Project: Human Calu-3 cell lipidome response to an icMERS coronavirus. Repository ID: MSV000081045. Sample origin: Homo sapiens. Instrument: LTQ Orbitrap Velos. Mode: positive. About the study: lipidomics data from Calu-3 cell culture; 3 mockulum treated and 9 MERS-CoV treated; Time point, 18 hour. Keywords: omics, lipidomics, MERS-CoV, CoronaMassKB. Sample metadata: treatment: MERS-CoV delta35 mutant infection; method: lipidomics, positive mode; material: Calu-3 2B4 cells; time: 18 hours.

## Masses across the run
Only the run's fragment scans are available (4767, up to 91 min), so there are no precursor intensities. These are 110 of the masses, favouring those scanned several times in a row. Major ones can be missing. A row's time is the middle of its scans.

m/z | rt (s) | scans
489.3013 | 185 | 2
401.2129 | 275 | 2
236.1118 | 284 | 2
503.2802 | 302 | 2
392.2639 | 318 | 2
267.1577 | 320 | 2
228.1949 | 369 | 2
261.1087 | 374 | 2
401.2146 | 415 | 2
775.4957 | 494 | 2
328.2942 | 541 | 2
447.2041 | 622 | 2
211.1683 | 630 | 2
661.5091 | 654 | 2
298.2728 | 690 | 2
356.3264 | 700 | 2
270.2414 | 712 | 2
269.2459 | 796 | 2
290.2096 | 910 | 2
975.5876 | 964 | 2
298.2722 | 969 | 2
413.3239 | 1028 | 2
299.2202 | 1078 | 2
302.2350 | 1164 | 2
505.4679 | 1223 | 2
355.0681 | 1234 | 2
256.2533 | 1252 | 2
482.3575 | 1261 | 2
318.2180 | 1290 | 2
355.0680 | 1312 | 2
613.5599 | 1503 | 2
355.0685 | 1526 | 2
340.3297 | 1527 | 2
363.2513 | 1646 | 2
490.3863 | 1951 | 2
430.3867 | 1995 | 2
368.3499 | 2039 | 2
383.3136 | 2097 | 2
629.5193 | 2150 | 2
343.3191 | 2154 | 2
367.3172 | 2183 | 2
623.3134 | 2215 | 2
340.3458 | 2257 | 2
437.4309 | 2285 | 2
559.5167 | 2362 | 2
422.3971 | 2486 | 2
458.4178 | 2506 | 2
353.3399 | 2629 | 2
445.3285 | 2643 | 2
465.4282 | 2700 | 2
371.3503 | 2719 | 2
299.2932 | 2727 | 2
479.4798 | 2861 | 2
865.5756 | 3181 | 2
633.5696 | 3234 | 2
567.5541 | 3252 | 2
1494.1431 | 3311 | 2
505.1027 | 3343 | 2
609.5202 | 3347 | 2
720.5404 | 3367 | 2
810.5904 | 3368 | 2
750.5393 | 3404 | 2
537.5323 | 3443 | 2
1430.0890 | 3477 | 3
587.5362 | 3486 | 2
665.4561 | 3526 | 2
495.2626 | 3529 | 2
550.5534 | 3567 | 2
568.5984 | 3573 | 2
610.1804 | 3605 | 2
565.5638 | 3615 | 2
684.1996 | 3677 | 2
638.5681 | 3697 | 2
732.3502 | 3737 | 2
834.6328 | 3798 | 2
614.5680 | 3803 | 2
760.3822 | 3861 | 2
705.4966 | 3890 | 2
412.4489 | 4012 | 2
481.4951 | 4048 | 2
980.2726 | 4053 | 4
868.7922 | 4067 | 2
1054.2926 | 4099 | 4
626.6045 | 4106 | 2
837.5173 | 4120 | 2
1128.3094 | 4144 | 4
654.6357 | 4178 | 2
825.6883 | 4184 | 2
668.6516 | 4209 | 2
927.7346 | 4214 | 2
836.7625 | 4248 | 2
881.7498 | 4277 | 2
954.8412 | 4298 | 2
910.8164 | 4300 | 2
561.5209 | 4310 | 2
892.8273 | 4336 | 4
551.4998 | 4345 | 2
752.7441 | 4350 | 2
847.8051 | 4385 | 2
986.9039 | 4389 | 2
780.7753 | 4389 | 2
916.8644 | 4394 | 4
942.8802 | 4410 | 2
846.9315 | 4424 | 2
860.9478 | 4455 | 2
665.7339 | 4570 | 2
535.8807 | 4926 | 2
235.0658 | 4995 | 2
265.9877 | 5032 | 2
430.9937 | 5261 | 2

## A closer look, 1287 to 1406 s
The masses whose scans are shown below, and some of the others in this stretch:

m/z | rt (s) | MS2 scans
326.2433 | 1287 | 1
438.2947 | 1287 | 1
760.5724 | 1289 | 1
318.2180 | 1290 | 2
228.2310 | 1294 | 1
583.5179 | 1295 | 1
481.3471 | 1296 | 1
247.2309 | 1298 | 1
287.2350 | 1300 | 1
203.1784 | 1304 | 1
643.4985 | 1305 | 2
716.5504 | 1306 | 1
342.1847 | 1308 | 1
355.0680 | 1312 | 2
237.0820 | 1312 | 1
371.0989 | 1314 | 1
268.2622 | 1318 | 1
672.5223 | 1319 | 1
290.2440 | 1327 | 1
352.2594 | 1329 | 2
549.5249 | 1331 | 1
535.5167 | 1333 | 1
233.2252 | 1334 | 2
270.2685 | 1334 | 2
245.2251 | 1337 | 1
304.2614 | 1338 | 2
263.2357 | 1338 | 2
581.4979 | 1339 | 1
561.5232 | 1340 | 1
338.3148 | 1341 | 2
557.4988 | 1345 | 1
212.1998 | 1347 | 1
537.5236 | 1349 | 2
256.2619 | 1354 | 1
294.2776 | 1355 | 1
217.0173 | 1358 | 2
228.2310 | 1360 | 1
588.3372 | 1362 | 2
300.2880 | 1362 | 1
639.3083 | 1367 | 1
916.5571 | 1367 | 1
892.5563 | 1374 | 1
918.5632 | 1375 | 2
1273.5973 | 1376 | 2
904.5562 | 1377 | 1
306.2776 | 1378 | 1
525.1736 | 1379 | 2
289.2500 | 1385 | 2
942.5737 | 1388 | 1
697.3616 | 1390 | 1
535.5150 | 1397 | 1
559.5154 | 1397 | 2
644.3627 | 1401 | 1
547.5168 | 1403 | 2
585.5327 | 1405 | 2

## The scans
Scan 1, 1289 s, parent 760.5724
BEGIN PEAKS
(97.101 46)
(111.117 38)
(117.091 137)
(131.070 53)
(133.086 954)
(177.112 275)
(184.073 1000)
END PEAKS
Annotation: Small ions: 133.086 C6H13O3+, 131.070 C6H11O3+, 117.091 C6H13O2+. Formula: undetermined. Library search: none.

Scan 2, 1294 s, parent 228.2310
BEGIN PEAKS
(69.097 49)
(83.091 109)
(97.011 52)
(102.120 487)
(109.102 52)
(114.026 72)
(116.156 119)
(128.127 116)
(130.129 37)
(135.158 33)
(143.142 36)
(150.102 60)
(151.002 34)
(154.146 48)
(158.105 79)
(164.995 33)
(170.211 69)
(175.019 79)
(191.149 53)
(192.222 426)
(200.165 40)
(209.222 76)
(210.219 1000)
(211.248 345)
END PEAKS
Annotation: Tentative composition C14H30NO+. Some main peaks are unassigned, so the spectrum may be mixed.

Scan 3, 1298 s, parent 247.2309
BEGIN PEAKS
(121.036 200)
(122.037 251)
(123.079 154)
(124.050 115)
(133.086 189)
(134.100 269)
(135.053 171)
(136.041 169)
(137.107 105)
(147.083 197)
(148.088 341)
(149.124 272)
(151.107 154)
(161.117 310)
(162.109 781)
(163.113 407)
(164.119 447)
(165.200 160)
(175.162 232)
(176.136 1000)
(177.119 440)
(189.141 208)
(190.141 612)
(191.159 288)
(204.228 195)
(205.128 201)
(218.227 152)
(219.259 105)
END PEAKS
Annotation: Formula: undetermined. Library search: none.

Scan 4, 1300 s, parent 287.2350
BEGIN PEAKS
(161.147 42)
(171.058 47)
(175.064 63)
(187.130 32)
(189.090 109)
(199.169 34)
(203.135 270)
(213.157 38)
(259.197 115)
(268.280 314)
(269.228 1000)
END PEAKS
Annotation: Ion formula C20H31O+; adduct and structure open. A better scan would help confirm this.

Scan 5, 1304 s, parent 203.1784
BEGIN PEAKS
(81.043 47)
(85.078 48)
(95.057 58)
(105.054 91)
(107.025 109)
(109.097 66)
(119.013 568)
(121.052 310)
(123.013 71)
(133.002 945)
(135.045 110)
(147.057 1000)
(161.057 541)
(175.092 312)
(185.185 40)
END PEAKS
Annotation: Ion formula C15H23+; adduct and structure open. A better scan would help confirm this. Some main peaks are unassigned, so the spectrum may be mixed.

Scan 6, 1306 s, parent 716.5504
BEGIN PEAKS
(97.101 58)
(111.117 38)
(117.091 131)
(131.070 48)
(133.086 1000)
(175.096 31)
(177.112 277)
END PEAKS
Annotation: Tentatively CCCCCCCCCCCCCCOCCOCCOCCOCCOCCOCCOCCOCCOCCOCCOCCO or a related isomer (C36H74O12, [M+NH4]+).
Peak formulas, by exact mass:
- 177.112 = C8H17O4+
- 133.086 = C6H13O3+
- 131.070 = C6H11O3+
- 117.091 = C6H13O2+
- 97.101 = C7H13+

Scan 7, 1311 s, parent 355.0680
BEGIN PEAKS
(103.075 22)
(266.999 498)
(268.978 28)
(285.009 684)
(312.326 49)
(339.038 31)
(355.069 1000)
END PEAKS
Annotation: Likely siloxane background ion.

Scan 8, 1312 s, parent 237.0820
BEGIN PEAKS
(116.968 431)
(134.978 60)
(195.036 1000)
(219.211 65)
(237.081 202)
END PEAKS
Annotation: Likely inorganic or metal-containing ion.

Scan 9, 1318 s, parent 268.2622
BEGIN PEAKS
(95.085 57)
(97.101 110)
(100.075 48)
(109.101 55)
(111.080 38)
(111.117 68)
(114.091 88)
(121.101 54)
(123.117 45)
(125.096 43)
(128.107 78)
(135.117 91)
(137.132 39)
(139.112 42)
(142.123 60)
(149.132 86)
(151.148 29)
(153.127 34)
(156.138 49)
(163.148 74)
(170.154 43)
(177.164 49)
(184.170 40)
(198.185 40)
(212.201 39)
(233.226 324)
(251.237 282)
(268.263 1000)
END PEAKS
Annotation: Tentatively the lipid FA 17:1 amide (C17H33NO, [M+H]+).
Peak formulas, by exact mass:
- 268.263 = C17H34NO+ (precursor)
- 251.237 = C17H31O+ (loss of NH3)
- 233.226 = C17H29+ (loss of H2O + NH3)
- 212.201 = C13H26NO+ (loss of C4H8)
- 198.185 = C12H24NO+ (loss of C5H10)
- 184.170 = C11H22NO+ (loss of C6H12)
- 170.154 = C10H20NO+ (loss of C7H14)
- 156.138 = C9H18NO+ (loss of C8H16)
- 153.127 = C10H17O+ (loss of C7H17N)
- 151.148 = C11H19+ (loss of C6H15NO)
- 142.123 = C8H16NO+ (loss of C9H18)
- 139.112 = C9H15O+ (loss of C8H19N)
- 137.132 = C10H17+ (loss of C7H17NO)
- 135.117 = C10H15+
- 128.107 = C7H14NO+ (loss of C10H20)
- 125.096 = C8H13O+ (loss of C9H21N)
- 123.117 = C9H15+ (loss of C8H19NO)
- 121.101 = C9H13+
- 114.091 = C6H12NO+ (loss of C11H22)
- 111.117 = C8H15+ (loss of C9H19NO)
- 111.080 = C7H11O+ (loss of C10H23N)
- 109.101 = C8H13+ (loss of C9H21NO)
- 100.075 = C5H10NO+ (loss of C12H24)
- 97.101 = C7H13+ (loss of C10H21NO)
- 95.085 = C7H11+ (loss of C10H23NO)

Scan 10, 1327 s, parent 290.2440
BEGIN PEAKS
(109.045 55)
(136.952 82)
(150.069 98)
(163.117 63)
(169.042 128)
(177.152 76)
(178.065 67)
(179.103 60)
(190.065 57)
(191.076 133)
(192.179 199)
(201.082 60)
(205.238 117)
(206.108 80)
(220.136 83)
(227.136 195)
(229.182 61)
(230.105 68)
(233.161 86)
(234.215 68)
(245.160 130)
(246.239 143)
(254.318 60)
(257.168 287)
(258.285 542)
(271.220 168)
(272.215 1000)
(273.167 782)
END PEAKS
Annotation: Ion formula C17H33NNaO+; adduct and structure open. Another ion of the same compound would help confirm this. Some main peaks are unassigned, so the spectrum may be mixed.

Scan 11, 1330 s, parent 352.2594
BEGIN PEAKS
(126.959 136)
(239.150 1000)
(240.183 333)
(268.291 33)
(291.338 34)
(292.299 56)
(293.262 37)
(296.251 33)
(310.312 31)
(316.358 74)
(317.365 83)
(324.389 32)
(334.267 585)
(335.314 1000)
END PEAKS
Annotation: Ion formula C22H35NNaO+; adduct and structure open. Another ion of the same compound would help confirm this. Some main peaks are unassigned, so the spectrum may be mixed.

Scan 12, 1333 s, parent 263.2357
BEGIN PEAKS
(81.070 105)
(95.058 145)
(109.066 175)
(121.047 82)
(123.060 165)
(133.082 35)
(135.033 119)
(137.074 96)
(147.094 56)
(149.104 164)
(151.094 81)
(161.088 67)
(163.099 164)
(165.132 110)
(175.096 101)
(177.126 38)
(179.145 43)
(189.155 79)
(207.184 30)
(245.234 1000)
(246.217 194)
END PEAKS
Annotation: Ion formula C18H31O+; adduct and structure open. A better scan would help confirm this. Some main peaks are unassigned, so the spectrum may be mixed.

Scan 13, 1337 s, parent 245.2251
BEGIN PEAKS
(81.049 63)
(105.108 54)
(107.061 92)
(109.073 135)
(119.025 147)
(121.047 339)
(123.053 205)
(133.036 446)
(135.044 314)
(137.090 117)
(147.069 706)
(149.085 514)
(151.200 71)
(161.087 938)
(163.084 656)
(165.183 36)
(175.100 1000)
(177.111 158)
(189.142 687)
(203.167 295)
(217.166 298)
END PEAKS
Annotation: Tentative composition C18H29+. Another ion of the same compound would help confirm this. Some main peaks are unassigned, so the spectrum may be mixed.

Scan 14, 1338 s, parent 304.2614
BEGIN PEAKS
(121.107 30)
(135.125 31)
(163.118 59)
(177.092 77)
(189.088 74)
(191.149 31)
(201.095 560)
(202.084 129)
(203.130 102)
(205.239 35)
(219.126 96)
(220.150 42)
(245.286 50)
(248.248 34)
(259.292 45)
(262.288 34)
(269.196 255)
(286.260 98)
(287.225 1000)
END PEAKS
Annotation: Tentative composition C20H34NO+.

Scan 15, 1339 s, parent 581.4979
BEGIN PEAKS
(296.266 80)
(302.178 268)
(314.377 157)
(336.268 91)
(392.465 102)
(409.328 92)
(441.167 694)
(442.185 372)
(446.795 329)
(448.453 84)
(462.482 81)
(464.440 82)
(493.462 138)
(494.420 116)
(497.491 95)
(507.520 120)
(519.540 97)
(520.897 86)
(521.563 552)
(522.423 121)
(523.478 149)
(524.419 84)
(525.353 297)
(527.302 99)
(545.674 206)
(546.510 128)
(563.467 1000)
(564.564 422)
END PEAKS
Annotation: Tentative composition C36H66N2NaO2+. Another ion of the same compound would help confirm this.

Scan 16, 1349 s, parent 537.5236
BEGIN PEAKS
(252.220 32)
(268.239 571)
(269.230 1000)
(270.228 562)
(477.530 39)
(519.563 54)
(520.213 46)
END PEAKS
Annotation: Tentative composition C34H67N2O2+. What was isolated is the M+2 isotope of that ion.

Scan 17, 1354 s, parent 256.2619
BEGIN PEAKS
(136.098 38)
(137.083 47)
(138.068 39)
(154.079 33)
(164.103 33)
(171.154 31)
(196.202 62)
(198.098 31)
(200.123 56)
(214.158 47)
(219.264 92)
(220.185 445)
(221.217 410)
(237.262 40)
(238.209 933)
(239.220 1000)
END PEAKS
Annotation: Tentative composition C16H34NO+. A better scan would help confirm this. Some main peaks are unassigned, so the spectrum may be mixed.

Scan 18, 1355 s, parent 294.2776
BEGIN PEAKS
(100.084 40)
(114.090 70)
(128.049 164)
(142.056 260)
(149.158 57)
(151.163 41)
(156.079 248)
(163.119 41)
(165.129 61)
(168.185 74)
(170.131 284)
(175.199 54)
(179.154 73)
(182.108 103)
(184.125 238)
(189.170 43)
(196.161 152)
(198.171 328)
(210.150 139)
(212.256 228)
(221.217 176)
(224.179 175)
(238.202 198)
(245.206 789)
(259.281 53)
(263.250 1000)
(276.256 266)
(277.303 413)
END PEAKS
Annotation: Ion formula C19H36NO+; adduct and structure open. A better scan would help confirm this. Some main peaks are unassigned, so the spectrum may be mixed.

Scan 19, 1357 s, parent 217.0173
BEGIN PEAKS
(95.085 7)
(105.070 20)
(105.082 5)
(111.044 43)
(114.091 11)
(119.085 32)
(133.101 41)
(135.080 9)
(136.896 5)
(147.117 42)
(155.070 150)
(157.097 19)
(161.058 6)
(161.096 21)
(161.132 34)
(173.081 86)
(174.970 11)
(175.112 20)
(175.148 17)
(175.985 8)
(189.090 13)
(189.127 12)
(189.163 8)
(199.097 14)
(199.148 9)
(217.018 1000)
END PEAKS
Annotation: Small ions: 111.044 C6H7O2+. Formula: undetermined. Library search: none.

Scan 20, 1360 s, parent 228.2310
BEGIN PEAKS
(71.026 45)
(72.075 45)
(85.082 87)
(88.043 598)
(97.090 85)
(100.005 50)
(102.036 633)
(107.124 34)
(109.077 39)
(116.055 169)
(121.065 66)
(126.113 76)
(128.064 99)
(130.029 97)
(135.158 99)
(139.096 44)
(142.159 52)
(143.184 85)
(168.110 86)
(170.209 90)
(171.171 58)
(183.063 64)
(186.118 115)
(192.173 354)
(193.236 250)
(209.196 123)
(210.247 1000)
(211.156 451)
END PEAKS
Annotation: Small ions: 142.159 C9H20N+. Formula: undetermined. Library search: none.

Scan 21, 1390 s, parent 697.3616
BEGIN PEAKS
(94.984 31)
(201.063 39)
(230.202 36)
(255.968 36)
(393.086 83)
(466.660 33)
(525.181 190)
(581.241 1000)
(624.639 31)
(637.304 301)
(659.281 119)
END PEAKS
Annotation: Tentative formulas, best first: C32H57O16+, score 0.37. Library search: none.

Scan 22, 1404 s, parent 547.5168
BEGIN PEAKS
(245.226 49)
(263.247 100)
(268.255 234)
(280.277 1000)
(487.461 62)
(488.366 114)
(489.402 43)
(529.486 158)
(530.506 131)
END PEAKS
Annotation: Tentative formulas, best first: C35H67N2O2+, score 0.76. If right, neutral C35H66N2O2, [M+H]+. Assuming C35H67N2O2+: assigned product ions: 487.461 C32H59N2O+, 263.247 C17H31N2+, 245.226 C18H29+. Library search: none.

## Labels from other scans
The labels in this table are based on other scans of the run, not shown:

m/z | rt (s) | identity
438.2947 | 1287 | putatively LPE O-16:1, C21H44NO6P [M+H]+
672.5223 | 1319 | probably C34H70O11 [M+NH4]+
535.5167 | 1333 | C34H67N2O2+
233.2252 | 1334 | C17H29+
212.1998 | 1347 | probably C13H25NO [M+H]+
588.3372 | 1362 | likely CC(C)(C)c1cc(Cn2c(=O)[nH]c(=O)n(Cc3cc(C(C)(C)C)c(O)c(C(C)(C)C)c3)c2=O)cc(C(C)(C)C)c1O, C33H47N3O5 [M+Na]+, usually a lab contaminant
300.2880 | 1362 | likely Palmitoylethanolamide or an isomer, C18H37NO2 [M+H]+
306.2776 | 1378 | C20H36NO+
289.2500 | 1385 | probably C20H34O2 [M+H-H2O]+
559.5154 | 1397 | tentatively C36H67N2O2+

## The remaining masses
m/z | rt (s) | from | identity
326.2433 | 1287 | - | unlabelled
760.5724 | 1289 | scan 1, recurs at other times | unlabelled (perhaps background, or a peak's tail)
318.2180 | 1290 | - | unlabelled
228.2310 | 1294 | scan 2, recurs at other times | tentatively C14H30NO+ (the spectrum may be mixed) (perhaps background, or a peak's tail)
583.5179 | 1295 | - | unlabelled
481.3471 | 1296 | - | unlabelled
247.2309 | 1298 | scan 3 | unlabelled
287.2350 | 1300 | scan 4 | probably C20H31O+
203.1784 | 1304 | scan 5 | probably C15H23+ (the spectrum may be mixed)
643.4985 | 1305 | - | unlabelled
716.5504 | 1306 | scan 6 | tentatively CCCCCCCCCCCCCCOCCOCCOCCOCCOCCOCCOCCOCCOCCOCCOCCO or an isomer, C36H74O12 [M+NH4]+, usually a lab contaminant
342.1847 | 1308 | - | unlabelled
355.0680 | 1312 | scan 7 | probably a siloxane background ion
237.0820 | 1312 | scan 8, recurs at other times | probably an inorganic or metal-containing ion (perhaps background, or a peak's tail)
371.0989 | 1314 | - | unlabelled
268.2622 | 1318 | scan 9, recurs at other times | tentatively FA 17:1 amide, C17H33NO [M+H]+, usually a lab contaminant (perhaps background, or a peak's tail)
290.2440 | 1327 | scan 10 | probably C17H33NNaO+ (the spectrum may be mixed)
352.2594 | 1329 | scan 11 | probably C22H35NNaO+ (the spectrum may be mixed)
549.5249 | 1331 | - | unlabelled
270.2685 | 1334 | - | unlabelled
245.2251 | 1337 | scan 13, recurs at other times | tentatively C18H29+ (the spectrum may be mixed) (perhaps background, or a peak's tail)
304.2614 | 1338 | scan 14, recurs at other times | tentatively C20H34NO+ (perhaps background, or a peak's tail)
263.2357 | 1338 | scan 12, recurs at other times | probably C18H31O+ (the spectrum may be mixed) (perhaps background, or a peak's tail)
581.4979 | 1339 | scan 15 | tentatively C36H66N2NaO2+
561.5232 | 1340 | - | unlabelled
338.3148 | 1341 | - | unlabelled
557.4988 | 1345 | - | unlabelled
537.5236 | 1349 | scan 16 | perhaps an isotope peak of C34H67N2O2+
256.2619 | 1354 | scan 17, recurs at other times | tentatively C16H34NO+ (the spectrum may be mixed) (perhaps background, or a peak's tail)
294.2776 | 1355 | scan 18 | probably C19H36NO+ (the spectrum may be mixed)
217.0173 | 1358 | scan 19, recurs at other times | unlabelled (perhaps background, or a peak's tail)
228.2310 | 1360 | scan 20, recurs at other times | unlabelled (perhaps background, or a peak's tail)
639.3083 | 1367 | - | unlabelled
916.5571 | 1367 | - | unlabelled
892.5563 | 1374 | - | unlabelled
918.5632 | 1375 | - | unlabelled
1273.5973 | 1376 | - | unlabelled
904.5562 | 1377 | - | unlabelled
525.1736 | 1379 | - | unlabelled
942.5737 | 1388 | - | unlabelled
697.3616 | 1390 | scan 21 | unlabelled
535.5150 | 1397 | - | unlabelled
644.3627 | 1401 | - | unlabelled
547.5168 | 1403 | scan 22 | unlabelled
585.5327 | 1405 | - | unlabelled